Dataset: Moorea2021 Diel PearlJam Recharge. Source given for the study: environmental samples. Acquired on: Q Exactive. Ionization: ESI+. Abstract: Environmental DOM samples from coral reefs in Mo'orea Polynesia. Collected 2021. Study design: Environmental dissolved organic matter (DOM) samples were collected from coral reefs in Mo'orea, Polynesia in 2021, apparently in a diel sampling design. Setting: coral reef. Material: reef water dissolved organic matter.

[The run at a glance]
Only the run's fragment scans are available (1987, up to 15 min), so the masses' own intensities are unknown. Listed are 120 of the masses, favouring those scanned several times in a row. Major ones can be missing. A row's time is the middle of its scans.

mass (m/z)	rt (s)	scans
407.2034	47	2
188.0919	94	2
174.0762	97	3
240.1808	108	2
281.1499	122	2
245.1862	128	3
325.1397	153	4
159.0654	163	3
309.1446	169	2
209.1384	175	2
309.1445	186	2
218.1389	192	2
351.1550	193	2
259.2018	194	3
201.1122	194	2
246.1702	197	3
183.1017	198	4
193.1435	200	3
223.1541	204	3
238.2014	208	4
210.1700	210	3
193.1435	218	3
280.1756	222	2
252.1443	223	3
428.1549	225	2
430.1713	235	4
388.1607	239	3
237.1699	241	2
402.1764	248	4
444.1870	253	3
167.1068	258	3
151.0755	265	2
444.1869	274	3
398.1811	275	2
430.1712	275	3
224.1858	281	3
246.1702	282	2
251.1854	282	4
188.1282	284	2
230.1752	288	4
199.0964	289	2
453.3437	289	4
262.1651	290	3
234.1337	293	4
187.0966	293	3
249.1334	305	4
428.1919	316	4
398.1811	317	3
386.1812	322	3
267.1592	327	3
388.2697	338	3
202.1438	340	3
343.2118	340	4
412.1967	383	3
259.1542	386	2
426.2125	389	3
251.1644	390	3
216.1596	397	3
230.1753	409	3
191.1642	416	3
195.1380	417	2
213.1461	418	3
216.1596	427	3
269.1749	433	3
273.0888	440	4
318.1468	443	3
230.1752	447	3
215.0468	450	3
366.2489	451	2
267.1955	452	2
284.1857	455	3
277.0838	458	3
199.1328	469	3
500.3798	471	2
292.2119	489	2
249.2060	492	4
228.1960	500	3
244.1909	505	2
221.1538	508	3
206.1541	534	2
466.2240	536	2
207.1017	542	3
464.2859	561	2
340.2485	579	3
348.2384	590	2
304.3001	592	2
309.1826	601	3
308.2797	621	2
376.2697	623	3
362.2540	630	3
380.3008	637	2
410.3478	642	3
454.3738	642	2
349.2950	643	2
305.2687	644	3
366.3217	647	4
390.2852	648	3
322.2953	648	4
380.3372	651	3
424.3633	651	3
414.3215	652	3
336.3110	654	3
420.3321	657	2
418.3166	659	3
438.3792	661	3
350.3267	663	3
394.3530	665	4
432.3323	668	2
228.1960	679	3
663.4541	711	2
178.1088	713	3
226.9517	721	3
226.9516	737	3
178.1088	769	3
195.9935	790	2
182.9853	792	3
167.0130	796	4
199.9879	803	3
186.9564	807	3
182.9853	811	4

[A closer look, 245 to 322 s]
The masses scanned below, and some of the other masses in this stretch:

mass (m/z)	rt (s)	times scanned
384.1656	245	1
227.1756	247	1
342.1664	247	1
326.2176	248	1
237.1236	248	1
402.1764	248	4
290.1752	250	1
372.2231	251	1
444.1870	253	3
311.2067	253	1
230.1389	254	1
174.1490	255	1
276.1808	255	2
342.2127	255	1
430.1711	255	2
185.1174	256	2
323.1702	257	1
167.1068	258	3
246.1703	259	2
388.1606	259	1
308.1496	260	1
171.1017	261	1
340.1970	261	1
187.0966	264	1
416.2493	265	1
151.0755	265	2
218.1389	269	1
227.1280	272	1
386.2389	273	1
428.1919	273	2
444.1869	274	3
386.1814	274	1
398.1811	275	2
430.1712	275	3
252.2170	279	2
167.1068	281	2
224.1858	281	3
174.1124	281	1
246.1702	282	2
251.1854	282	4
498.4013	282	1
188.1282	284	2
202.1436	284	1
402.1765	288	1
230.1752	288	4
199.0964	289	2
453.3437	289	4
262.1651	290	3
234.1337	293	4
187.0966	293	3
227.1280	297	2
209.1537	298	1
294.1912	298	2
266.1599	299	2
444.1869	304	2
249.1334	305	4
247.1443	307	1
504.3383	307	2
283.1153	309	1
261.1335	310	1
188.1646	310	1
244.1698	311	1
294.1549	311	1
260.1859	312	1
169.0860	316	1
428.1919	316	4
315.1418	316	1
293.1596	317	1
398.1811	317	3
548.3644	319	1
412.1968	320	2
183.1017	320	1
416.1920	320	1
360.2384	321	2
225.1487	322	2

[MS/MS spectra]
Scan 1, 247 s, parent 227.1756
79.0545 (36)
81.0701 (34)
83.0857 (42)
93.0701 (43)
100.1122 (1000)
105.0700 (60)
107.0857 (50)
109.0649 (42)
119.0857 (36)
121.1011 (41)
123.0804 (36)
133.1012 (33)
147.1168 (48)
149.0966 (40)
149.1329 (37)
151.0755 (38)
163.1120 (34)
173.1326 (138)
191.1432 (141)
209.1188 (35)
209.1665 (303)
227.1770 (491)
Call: Ion formula probably C12H23N2O2+.
Peak formulas, by exact mass:
- 83.0857 = C6H11+
- 93.0701 = C7H9+
- 100.1122 = C6H14N+
- 105.0700 = C8H9+
- 107.0857 = C8H11+
- 109.0649 = C7H9O+
- 121.1011 = C9H13+
- 147.1168 = C11H15+
- 227.1770 = C12H23N2O2+ (precursor)

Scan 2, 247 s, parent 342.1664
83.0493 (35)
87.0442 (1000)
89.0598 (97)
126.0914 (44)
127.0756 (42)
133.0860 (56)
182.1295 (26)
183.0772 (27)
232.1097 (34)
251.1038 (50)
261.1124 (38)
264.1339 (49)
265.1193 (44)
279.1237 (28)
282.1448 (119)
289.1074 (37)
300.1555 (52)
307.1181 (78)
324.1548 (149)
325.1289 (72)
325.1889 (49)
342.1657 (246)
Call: Ion formula probably C15H24N3O6+.
Peak formulas, by exact mass:
- 87.0442 = C4H7O2+
- 89.0598 = C4H9O2+
- 126.0914 = C7H12NO+
- 127.0756 = C7H11O2+
- 133.0860 = C6H13O3+
- 251.1038 = C12H15N2O4+ (C3H9NO2 lost)
- 264.1339 = C13H18N3O3+ (C2H6O3 lost)
- 265.1193 = C13H17N2O4+ (C2H7NO2 lost)
- 282.1448 = C13H20N3O4+ (C2H4O2 lost)
- 300.1555 = C13H22N3O5+ (C2H2O lost)
- 342.1657 = C15H24N3O6+ (precursor)

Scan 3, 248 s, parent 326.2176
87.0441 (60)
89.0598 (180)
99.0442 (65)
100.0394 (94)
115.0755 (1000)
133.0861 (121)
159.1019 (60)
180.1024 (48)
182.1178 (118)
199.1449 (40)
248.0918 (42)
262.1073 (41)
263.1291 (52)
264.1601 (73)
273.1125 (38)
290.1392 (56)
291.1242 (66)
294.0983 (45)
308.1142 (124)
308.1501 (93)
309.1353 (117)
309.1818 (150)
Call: C14H32NO7+; most likely C14H28O7 as [M+NH4]+. No structure assigned.
Candidates for C14H28O7 [M+NH4]+, with the chance of each:
- C=COCCOCCOCCOCCOCCOCCO (13%)
- 21-Crown-7, C1COCCOCCOCCOCCOCCOCCO1 (3%)
- something else (84%)
Peak formulas, by exact mass:
- 87.0441 = C4H7O2+
- 89.0598 = C4H9O2+
- 99.0442 = C5H7O2+
- 115.0755 = C6H11O2+
- 133.0861 = C6H13O3+
- 159.1019 = C8H15O3+

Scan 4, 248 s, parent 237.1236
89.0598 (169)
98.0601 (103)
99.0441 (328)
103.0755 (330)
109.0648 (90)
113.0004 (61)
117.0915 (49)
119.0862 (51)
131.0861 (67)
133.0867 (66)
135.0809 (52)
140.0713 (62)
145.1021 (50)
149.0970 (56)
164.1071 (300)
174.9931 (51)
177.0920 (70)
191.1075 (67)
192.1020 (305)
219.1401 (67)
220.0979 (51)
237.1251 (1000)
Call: The ion is C12H17N2O3+.
Peak formulas, by exact mass:
- 98.0601 = C5H8NO+
- 99.0441 = C5H7O2+
- 103.0755 = C5H11O2+
- 109.0648 = C7H9O+
- 117.0915 = C6H13O2+
- 119.0862 = C9H11+
- 131.0861 = C10H11+
- 135.0809 = C9H11O+
- 140.0713 = C7H10NO2+ (C5H7NO lost)
- 145.1021 = C11H13+ (CH4N2O3 lost)
- 149.0970 = C10H13O+ (C2H4N2O2 lost)
- 164.1071 = C10H14NO+ (C2H3NO2 lost)
- 177.0920 = C11H13O2+ (CH4N2O lost)
- 192.1020 = C11H14NO2+ (CH3NO lost)
- 220.0979 = C12H14NO3+ (NH3 lost)
- 237.1251 = C12H17N2O3+ (precursor)

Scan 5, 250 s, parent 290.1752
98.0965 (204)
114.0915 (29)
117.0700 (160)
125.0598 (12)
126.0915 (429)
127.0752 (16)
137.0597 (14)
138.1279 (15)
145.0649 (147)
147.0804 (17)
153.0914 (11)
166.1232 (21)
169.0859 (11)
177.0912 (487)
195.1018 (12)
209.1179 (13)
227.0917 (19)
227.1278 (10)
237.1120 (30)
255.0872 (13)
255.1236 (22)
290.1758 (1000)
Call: The ion is C17H24NO3+.
Peak formulas, by exact mass:
- 98.0965 = C6H12N+
- 114.0915 = C6H12NO+
- 117.0700 = C9H9+
- 126.0915 = C7H12NO+
- 145.0649 = C10H9O+
- 166.1232 = C10H16NO+
- 177.0912 = C11H13O2+
- 290.1758 = C17H24NO3+ (precursor)

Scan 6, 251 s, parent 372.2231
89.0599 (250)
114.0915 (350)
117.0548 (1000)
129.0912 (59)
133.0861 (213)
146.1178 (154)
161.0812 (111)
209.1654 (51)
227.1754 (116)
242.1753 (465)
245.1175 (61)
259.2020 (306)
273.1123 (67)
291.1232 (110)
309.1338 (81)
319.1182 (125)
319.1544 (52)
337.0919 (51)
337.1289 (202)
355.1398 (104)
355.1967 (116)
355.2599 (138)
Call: The ion is C15H34NO9+. Likely class: Carboxylic acids and derivatives.
Peak formulas, by exact mass:
- 89.0599 = C4H9O2+
- 117.0548 = C5H9O3+
- 129.0912 = C7H13O2+
- 133.0861 = C6H13O3+
- 161.0812 = C7H13O4+
- 242.1753 = C13H24NO3+
- 355.1967 = C15H31O9+ (NH3 lost)

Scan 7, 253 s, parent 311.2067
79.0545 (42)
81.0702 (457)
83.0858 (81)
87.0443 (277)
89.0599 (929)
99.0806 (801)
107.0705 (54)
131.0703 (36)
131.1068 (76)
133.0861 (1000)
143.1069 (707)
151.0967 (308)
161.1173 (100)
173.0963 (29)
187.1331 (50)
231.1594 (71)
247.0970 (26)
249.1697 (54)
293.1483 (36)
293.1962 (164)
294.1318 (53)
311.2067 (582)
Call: C14H31O7+; most likely C14H30O7 as [M+H]+. No structure assigned.
Peak formulas, by exact mass:
- 79.0545 = C6H7+
- 81.0702 = C6H9+
- 83.0858 = C6H11+
- 87.0443 = C4H7O2+
- 89.0599 = C4H9O2+
- 99.0806 = C6H11O+
- 107.0705 = C4H11O3+
- 131.1068 = C7H15O2+
- 133.0861 = C6H13O3+
- 143.1069 = C8H15O2+
- 151.0967 = C6H15O4+
- 161.1173 = C8H17O3+
- 231.1594 = C12H23O4+
- 249.1697 = C12H25O5+ (C2H6O2 lost)
- 293.1962 = C14H29O6+ (H2O lost)
- 311.2067 = C14H31O7+ (precursor)

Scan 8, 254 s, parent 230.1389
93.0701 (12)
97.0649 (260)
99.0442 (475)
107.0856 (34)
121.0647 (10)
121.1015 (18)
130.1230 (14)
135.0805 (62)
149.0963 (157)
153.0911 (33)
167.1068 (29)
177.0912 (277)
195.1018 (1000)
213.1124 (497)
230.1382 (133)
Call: The ion is C11H20NO4+. Likely class: Lactones.
Peak formulas, by exact mass:
- 97.0649 = C6H9O+
- 99.0442 = C5H7O2+
- 135.0805 = C9H11O+
- 149.0963 = C10H13O+
- 177.0912 = C11H13O2+ (2 H2O + NH3 lost)
- 195.1018 = C11H15O3+ (H2O + NH3 lost)
- 213.1124 = C11H17O4+ (NH3 lost)
- 230.1382 = C11H20NO4+ (precursor)

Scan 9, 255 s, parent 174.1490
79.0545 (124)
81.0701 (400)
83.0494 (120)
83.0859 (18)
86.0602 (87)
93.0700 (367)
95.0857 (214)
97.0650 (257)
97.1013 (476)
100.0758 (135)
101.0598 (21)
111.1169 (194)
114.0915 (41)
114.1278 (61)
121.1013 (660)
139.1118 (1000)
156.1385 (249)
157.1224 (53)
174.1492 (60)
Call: The ion is C9H20NO2+. Likely class: Fatty Acyls.
Peak formulas, by exact mass:
- 79.0545 = C6H7+
- 81.0701 = C6H9+
- 83.0494 = C5H7O+
- 86.0602 = C4H8NO+ (C5H12O lost)
- 93.0700 = C7H9+
- 95.0857 = C7H11+
- 97.0650 = C6H9O+
- 97.1013 = C7H13+ (C2H7NO2 lost)
- 100.0758 = C5H10NO+ (C4H10O lost)
- 111.1169 = C8H15+ (CH5NO2 lost)
- 114.0915 = C6H12NO+ (C3H8O lost)
- 114.1278 = C7H16N+ (C2H4O2 lost)
- 121.1013 = C9H13+ (2 H2O + NH3 lost)
- 139.1118 = C9H15O+ (H2O + NH3 lost)
- 156.1385 = C9H18NO+ (H2O lost)
- 157.1224 = C9H17O2+ (NH3 lost)
- 174.1492 = C9H20NO2+ (precursor)

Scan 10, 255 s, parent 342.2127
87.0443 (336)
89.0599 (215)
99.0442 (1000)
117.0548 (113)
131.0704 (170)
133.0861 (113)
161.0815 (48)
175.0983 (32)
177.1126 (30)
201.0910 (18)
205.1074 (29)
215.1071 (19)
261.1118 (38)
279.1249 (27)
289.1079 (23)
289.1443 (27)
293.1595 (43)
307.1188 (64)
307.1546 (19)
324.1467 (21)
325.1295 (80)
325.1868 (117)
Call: C14H32NO8+; most likely C14H28O8 as [M+NH4]+. No structure assigned.
Candidates for C14H28O8 [M+NH4]+, with the chance of each:
- COC(=O)CCOCCOCCOCCOCCOCCO (23%)
- something else (77%)
Peak formulas, by exact mass:
- 87.0443 = C4H7O2+
- 89.0599 = C4H9O2+
- 99.0442 = C5H7O2+
- 117.0548 = C5H9O3+
- 131.0704 = C6H11O3+
- 133.0861 = C6H13O3+
- 161.0815 = C7H13O4+
- 293.1595 = C13H25O7+
- 325.1868 = C14H29O8+ (NH3 lost)

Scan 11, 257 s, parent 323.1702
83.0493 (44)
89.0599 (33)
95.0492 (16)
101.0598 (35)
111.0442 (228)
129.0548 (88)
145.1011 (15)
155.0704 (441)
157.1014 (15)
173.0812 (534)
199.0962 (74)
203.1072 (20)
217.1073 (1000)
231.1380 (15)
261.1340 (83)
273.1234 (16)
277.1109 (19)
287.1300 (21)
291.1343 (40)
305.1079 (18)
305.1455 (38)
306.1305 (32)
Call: The ion is C14H27O8+.
Peak formulas, by exact mass:
- 83.0493 = C5H7O+
- 111.0442 = C6H7O2+
- 129.0548 = C6H9O3+
- 155.0704 = C8H11O3+
- 173.0812 = C8H13O4+
- 217.1073 = C10H17O5+
- 261.1340 = C12H21O6+ (C2H6O2 lost)

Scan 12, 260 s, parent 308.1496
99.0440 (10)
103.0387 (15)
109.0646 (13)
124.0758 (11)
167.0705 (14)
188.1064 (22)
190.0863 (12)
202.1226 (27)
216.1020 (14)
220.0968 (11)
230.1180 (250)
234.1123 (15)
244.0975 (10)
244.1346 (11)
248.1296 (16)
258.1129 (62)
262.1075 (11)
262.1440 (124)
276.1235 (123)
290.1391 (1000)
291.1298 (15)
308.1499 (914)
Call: C16H22NO5+; most likely C16H21NO5 as [M+H]+. No structure assigned.
Peak formulas, by exact mass:
- 230.1180 = C14H16NO2+ (C2H6O3 lost)
- 258.1129 = C15H16NO3+
- 262.1440 = C15H20NO3+ (CH2O2 lost)
- 276.1235 = C15H18NO4+ (CH4O lost)
- 290.1391 = C16H20NO4+ (H2O lost)
- 308.1499 = C16H22NO5+ (precursor)

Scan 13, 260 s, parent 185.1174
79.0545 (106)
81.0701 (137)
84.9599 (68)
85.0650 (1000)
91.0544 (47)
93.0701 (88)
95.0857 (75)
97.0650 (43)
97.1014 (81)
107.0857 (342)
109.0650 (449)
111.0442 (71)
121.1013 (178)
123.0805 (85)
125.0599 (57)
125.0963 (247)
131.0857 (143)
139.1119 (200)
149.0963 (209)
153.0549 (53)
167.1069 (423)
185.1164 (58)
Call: The ion is C10H17O3+.
Peak formulas, by exact mass:
- 79.0545 = C6H7+
- 81.0701 = C6H9+
- 85.0650 = C5H9O+
- 91.0544 = C7H7+
- 93.0701 = C7H9+ (C3H8O3 lost)
- 95.0857 = C7H11+ (C3H6O3 lost)
- 97.0650 = C6H9O+ (C4H8O2 lost)
- 97.1014 = C7H13+ (C3H4O3 lost)
- 107.0857 = C8H11+ (C2H6O3 lost)
- 109.0650 = C7H9O+ (C3H8O2 lost)
- 111.0442 = C6H7O2+ (C4H10O lost)
- 121.1013 = C9H13+ (CH2O2 + H2O lost)
- 123.0805 = C8H11O+ (C2H6O2 lost)
- 125.0599 = C7H9O2+ (C3H8O lost)
- 125.0963 = C8H13O+ (C2H4O2 lost)
- 131.0857 = C10H11+ (3 H2O lost)
- 139.1119 = C9H15O+ (CH2O2 lost)
- 149.0963 = C10H13O+ (2 H2O lost)
- 167.1069 = C10H15O2+ (H2O lost)
- 185.1164 = C10H17O3+ (precursor)

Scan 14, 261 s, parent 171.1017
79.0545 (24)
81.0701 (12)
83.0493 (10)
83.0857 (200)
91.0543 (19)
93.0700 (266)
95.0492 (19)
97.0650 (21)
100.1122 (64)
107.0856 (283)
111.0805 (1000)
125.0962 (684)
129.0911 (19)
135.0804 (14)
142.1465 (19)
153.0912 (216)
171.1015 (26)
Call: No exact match. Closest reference: 3-phenyllactic acid, O=C(O)C(O)Cc1ccccc1 ([M+H]+ 167.0703), shifted by +4.0313 (+H4). (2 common, 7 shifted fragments) So [M+H]+ of C9H14O3. Reads as four more hydrogens. The scaffold is a hypothesis.
Peak formulas, by exact mass:
- 79.0545 = C6H7+ (C3H8O3 lost)
- 81.0701 = C6H9+ (C3H6O3 lost)
- 83.0857 = C6H11+ (C3H4O3 lost)
- 91.0543 = C7H7+
- 93.0700 = C7H9+ (C2H6O3 lost)
- 107.0856 = C8H11+ (CH2O2 + H2O lost)
- 111.0805 = C7H11O+ (C2H4O2 lost)
- 125.0962 = C8H13O+ (CH2O2 lost)
- 135.0804 = C9H11O+ (2 H2O lost)
- 153.0912 = C9H13O2+ (H2O lost)
- 171.1015 = C9H15O3+ (precursor)

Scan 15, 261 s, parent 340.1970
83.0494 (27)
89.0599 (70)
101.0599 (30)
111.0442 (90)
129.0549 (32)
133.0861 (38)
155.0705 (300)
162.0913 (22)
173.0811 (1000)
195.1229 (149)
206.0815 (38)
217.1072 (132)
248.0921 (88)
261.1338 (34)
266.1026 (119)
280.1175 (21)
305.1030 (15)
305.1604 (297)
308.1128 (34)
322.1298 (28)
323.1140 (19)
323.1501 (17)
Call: Tentatively O=C(O)CCCCC(=O)OCCOCCOCCOCCO or a related isomer (C14H26O8, [M+NH4]+).
Candidates for C14H26O8 [M+NH4]+, with the chance of each:
- O=C(O)CCCCC(=O)OCCOCCOCCOCCO (27%)
- bis[2-(2-hydroxyethoxy)ethyl] hexanedioate, O=C(CCCCC(=O)OCCOCCO)OCCOCCO (6%)
- something else (67%)
Peak formulas, by exact mass:
- 89.0599 = C4H9O2+
- 111.0442 = C6H7O2+
- 155.0705 = C8H11O3+
- 173.0811 = C8H13O4+
- 195.1229 = C8H19O5+
- 305.1604 = C14H25O7+ (H2O + NH3 lost)

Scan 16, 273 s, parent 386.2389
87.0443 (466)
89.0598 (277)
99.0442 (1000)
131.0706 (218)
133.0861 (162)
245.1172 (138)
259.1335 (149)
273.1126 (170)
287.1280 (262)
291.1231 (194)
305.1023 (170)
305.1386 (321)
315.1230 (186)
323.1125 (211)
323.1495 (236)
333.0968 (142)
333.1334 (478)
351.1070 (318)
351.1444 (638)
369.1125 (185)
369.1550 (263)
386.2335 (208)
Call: C16H36NO9+; most likely C16H32O9 as [M+NH4]+. No structure assigned. Some main peaks are unassigned, so the spectrum may be mixed.

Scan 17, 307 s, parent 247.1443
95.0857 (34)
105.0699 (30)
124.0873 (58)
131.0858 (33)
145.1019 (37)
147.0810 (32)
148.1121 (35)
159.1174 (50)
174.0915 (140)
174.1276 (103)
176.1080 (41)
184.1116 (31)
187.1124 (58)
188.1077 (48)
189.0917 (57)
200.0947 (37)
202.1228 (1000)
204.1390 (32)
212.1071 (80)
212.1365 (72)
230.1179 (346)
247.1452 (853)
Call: The ion is C14H19N2O2+.
Peak formulas, by exact mass:
- 159.1174 = C12H15+ (C2H4N2O2 lost)
- 174.0915 = C11H12NO+ (C3H7NO lost)
- 174.1276 = C12H16N+ (C2H3NO2 lost)
- 176.1080 = C11H14NO+ (C3H5NO lost)
- 187.1124 = C13H15O+ (CH4N2O lost)
- 188.1077 = C12H14NO+ (C2H5NO lost)
- 189.0917 = C12H13O2+ (C2H6N2 lost)
- 202.1228 = C13H16NO+ (CH3NO lost)
- 212.1071 = C14H14NO+ (H2O + NH3 lost)
- 230.1179 = C14H16NO2+ (NH3 lost)
- 247.1452 = C14H19N2O2+ (precursor)

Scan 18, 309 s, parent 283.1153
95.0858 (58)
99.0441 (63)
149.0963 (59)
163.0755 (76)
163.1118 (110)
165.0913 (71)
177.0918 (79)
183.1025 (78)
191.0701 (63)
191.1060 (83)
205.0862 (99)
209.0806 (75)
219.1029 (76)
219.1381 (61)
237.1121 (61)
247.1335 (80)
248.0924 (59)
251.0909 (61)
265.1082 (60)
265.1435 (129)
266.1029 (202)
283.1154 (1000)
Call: The ion is C12H20NaO6+. Another ion of the same compound would help confirm this.
Peak formulas, by exact mass:
- 95.0858 = C7H11+
- 99.0441 = C5H7O2+
- 149.0963 = C10H13O+
- 163.0755 = C10H11O2+
- 163.1118 = C11H15O+
- 165.0913 = C10H13O2+
- 177.0918 = C11H13O2+
- 183.1025 = C10H15O3+
- 191.0701 = C11H11O3+
- 191.1060 = C12H15O2+
- 205.0862 = C12H13O3+
- 209.0806 = C11H13O4+
- 283.1154 = C12H20NaO6+ (precursor)

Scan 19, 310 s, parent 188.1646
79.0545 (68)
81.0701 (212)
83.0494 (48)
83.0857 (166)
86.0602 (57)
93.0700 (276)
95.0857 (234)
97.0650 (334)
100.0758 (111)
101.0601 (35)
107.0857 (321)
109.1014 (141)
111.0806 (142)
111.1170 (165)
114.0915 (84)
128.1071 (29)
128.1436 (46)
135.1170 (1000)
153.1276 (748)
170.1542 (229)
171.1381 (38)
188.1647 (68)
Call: The ion is C10H22NO2+.
Peak formulas, by exact mass:
- 79.0545 = C6H7+
- 81.0701 = C6H9+
- 83.0494 = C5H7O+
- 83.0857 = C6H11+
- 86.0602 = C4H8NO+
- 93.0700 = C7H9+
- 95.0857 = C7H11+
- 97.0650 = C6H9O+
- 100.0758 = C5H10NO+ (C5H12O lost)
- 107.0857 = C8H11+
- 109.1014 = C8H13+
- 111.0806 = C7H11O+
- 111.1170 = C8H15+ (C2H7NO2 lost)
- 114.0915 = C6H12NO+ (C4H10O lost)
- 128.1436 = C8H18N+ (C2H4O2 lost)
- 135.1170 = C10H15+ (2 H2O + NH3 lost)
- 153.1276 = C10H17O+ (H2O + NH3 lost)
- 170.1542 = C10H20NO+ (H2O lost)
- 188.1647 = C10H22NO2+ (precursor)

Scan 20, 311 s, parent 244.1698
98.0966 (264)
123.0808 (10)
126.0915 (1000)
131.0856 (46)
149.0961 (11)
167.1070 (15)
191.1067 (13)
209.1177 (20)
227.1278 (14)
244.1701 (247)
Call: The ion is C16H22NO+.
Peak formulas, by exact mass:
- 98.0966 = C6H12N+
- 126.0915 = C7H12NO+
- 131.0856 = C10H11+
- 244.1701 = C16H22NO+ (precursor)

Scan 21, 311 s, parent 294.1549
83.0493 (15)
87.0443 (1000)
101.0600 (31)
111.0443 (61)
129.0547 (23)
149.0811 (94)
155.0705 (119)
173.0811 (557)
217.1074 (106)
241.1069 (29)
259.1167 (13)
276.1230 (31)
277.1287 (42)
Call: C12H24NO7+; most likely C12H20O7 as [M+NH4]+. No structure assigned. Likely class: Carboxylic acids and derivatives.
Candidates for C12H20O7 [M+NH4]+, with the chance of each:
- 6-[2-(2-acetyloxyethoxy)ethoxy]-6-oxohexanoic acid, CC(=O)OCCOCCOC(=O)CCCCC(=O)O (in silico) (14%)
- something else (86%)
Peak formulas, by exact mass:
- 87.0443 = C4H7O2+
- 111.0443 = C6H7O2+
- 149.0811 = C6H13O4+
- 155.0705 = C8H11O3+
- 173.0811 = C8H13O4+
- 217.1074 = C10H17O5+ (C2H7NO2 lost)
- 277.1287 = C12H21O7+ (NH3 lost)

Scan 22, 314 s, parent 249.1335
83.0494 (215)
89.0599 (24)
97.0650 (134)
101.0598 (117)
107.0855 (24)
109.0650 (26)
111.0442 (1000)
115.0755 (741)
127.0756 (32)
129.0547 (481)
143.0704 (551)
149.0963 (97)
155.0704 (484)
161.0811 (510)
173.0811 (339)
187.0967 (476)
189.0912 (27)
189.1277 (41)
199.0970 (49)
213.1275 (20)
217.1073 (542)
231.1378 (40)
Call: C11H21O6+; most likely C11H20O6 as [M+H]+. No structure assigned.
Candidates for C11H20O6 [M+H]+, with the chance of each:
- 6-O-[2-(2-hydroxyethoxy)ethyl] 1-O-methyl hexanedioate, COC(=O)CCCCC(=O)OCCOCCO (in silico) (13%)
- O=C(O)CCCCCC(=O)OCCOCCO (in silico) (4%)
- something else (83%)
Peak formulas, by exact mass:
- 83.0494 = C5H7O+
- 97.0650 = C6H9O+
- 101.0598 = C5H9O2+
- 111.0442 = C6H7O2+
- 115.0755 = C6H11O2+
- 129.0547 = C6H9O3+
- 143.0704 = C7H11O3+
- 149.0963 = C10H13O+
- 155.0704 = C8H11O3+
- 161.0811 = C7H13O4+ (C4H8O2 lost)
- 173.0811 = C8H13O4+ (C3H8O2 lost)
- 187.0967 = C9H15O4+ (C2H6O2 lost)
- 199.0970 = C10H15O4+
- 217.1073 = C10H17O5+ (CH4O lost)

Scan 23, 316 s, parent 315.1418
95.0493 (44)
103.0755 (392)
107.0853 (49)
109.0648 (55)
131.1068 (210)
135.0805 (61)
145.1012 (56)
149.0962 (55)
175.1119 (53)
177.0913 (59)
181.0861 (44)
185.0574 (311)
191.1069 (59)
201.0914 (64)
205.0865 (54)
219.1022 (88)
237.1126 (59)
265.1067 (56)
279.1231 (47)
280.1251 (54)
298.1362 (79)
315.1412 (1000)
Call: C13H24NaO7+; most likely C13H24O7 as [M+Na]+. No structure assigned. Another ion of the same compound would help confirm this.
Peak formulas, by exact mass:
- 95.0493 = C6H7O+
- 103.0755 = C5H11O2+
- 107.0853 = C8H11+
- 109.0648 = C7H9O+
- 131.1068 = C7H15O2+
- 135.0805 = C9H11O+
- 145.1012 = C11H13+
- 149.0962 = C10H13O+
- 175.1119 = C12H15O+
- 177.0913 = C11H13O2+
- 181.0861 = C10H13O3+
- 191.1069 = C12H15O2+
- 205.0865 = C12H13O3+
- 219.1022 = C13H15O3+
- 237.1126 = C13H17O4+
- 315.1412 = C13H24NaO7+ (precursor)

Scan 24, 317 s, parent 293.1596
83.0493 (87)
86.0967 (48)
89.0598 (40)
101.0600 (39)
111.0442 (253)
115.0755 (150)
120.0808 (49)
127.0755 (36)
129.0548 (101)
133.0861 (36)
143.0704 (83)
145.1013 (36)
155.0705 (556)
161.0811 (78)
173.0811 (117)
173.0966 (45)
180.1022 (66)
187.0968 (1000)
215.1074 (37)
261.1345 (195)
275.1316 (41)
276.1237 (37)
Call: Appears at about the same time as scan 23, and together they fit one molecule, C13H24O7, as [M+Na]+ there and [M+H]+ here. That would make the ion C13H25O7+.
Peak formulas, by exact mass:
- 83.0493 = C5H7O+
- 111.0442 = C6H7O2+
- 115.0755 = C6H11O2+
- 129.0548 = C6H9O3+
- 143.0704 = C7H11O3+
- 155.0705 = C8H11O3+
- 161.0811 = C7H13O4+
- 173.0811 = C8H13O4+
- 173.0966 = C12H13O+
- 187.0968 = C9H15O4+
- 261.1345 = C12H21O6+ (CH4O lost)

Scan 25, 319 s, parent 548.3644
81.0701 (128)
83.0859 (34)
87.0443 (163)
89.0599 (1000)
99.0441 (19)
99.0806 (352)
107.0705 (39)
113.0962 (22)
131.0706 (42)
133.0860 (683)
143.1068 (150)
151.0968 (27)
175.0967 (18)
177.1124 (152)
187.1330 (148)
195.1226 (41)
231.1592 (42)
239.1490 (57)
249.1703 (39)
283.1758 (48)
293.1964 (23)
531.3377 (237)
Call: C24H54NO12+; most likely C24H50O12 as [M+NH4]+. No structure assigned. Likely class: Organooxygen compounds.
Peak formulas, by exact mass:
- 81.0701 = C6H9+
- 87.0443 = C4H7O2+
- 89.0599 = C4H9O2+
- 99.0806 = C6H11O+
- 131.0706 = C6H11O3+
- 133.0860 = C6H13O3+
- 143.1068 = C8H15O2+
- 177.1124 = C8H17O4+
- 187.1330 = C10H19O3+
- 195.1226 = C8H19O5+
- 231.1592 = C12H23O4+
- 239.1490 = C10H23O6+
- 283.1758 = C12H27O7+
- 531.3377 = C24H51O12+ (NH3 lost)

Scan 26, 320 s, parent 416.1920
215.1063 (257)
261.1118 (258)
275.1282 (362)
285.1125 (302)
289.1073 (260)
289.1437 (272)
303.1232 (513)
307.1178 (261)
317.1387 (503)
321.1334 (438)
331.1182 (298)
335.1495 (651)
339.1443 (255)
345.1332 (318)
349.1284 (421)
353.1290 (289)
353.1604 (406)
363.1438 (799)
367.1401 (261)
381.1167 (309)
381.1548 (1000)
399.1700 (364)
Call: C19H30NO9+; most likely C19H26O9 as [M+NH4]+. No structure assigned.
Peak formulas, by exact mass:
- 215.1063 = C14H15O2+
- 275.1282 = C16H19O4+
- 285.1125 = C17H17O4+
- 289.1073 = C16H17O5+
- 289.1437 = C17H21O4+
- 303.1232 = C17H19O5+
- 307.1178 = C16H19O6+
- 317.1387 = C18H21O5+
- 321.1334 = C17H21O6+
- 331.1182 = C18H19O6+
- 335.1495 = C18H23O6+
- 339.1443 = C17H23O7+ (C2H7NO2 lost)
- 345.1332 = C19H21O6+
- 349.1284 = C18H21O7+
- 353.1604 = C18H25O7+ (CH5NO2 lost)
- 363.1438 = C19H23O7+ (2 H2O + NH3 lost)
- 367.1401 = C18H23O8+
- 381.1548 = C19H25O8+ (H2O + NH3 lost)

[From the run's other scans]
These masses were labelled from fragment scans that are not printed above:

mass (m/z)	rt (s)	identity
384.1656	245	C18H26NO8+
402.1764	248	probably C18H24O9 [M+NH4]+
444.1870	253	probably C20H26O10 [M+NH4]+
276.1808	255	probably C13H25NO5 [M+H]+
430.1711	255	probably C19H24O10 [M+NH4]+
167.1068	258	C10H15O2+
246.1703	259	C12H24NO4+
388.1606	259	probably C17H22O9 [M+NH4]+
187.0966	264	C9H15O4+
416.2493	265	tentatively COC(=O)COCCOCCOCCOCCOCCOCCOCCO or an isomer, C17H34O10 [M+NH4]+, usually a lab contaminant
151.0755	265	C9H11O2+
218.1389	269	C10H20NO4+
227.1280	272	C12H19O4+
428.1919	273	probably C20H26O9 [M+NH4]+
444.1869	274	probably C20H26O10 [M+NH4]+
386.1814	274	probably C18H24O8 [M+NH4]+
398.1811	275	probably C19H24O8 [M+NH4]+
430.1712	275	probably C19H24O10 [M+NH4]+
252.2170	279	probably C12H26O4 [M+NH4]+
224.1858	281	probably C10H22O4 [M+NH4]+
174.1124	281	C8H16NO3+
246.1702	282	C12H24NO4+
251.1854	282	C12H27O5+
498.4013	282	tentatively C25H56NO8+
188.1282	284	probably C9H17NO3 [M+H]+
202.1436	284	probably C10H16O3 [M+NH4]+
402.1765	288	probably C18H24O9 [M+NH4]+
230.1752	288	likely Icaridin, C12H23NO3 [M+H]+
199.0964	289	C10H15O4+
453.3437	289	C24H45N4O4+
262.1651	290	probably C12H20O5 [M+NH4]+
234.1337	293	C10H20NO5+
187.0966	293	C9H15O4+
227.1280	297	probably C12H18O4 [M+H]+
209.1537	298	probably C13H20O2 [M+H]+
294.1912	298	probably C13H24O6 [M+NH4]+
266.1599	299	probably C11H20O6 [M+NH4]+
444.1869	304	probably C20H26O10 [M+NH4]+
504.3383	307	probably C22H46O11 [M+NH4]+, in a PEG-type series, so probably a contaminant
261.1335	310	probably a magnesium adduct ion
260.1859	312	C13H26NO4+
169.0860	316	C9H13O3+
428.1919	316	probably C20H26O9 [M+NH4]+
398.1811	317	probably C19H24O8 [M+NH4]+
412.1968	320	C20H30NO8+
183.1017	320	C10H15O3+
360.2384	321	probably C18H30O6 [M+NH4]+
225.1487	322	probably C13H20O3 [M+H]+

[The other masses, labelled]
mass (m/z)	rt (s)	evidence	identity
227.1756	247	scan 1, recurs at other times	tentatively C12H23N2O2+ (perhaps background, or a peak's tail)
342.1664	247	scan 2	tentatively C15H24N3O6+
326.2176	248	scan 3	probably C14H28O7 [M+NH4]+
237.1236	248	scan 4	C12H17N2O3+
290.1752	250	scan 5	C17H24NO3+
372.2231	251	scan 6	C15H34NO9+, in a PEG-type series, so probably a contaminant
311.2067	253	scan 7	probably C14H30O7 [M+H]+, in a PEG-type series, so probably a contaminant
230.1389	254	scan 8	C11H20NO4+
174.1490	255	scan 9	C9H20NO2+
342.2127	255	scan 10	probably C14H28O8 [M+NH4]+
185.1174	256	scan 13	C10H17O3+
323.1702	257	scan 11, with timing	probably [M+H]+ of the molecule that gives 340.1970 (tentatively O=C(O)CCCCC(=O)OCCOCCOCCOCCO or an isomer), usually a lab contaminant
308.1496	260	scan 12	probably C16H21NO5 [M+H]+
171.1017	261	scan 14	probably C9H14O3 [M+H]+
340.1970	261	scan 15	tentatively O=C(O)CCCCC(=O)OCCOCCOCCOCCO or an isomer, C14H26O8 [M+NH4]+, usually a lab contaminant
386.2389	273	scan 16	probably C16H32O9 [M+NH4]+ (the spectrum may be mixed)
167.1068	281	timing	probably [M+H-H2O]+ of the molecule that gives 202.1436 (C10H16O3)
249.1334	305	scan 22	probably C11H20O6 [M+H]+
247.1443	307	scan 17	C14H19N2O2+
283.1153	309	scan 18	probably C12H20NaO6+
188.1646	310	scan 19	C10H22NO2+
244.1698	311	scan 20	C16H22NO+
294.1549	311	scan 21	probably C12H20O7 [M+NH4]+
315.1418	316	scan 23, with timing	probably [M+Na]+ of the molecule that gives 293.1596 (C13H24O7)
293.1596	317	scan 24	probably C13H24O7 [M+H]+
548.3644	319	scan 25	probably C24H50O12 [M+NH4]+, in a PEG-type series, so probably a contaminant
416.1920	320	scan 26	probably C19H26O9 [M+NH4]+

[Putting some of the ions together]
- At 261 s, 2 masses probably come from one molecule, tentatively O=C(O)CCCCC(=O)OCCOCCOCCOCCO or an isomer (C14H26O8), usually a lab contaminant: 340.1970 [M+NH4]+ and 323.1702 [M+H]+.
- At 284 s, 2 masses probably come from one molecule, C10H16O3: 202.1436 [M+NH4]+ and 167.1068 [M+H-H2O]+.
- At 317 s, 2 masses probably come from one molecule, C13H24O7: 293.1596 [M+H]+ and 315.1418 [M+Na]+.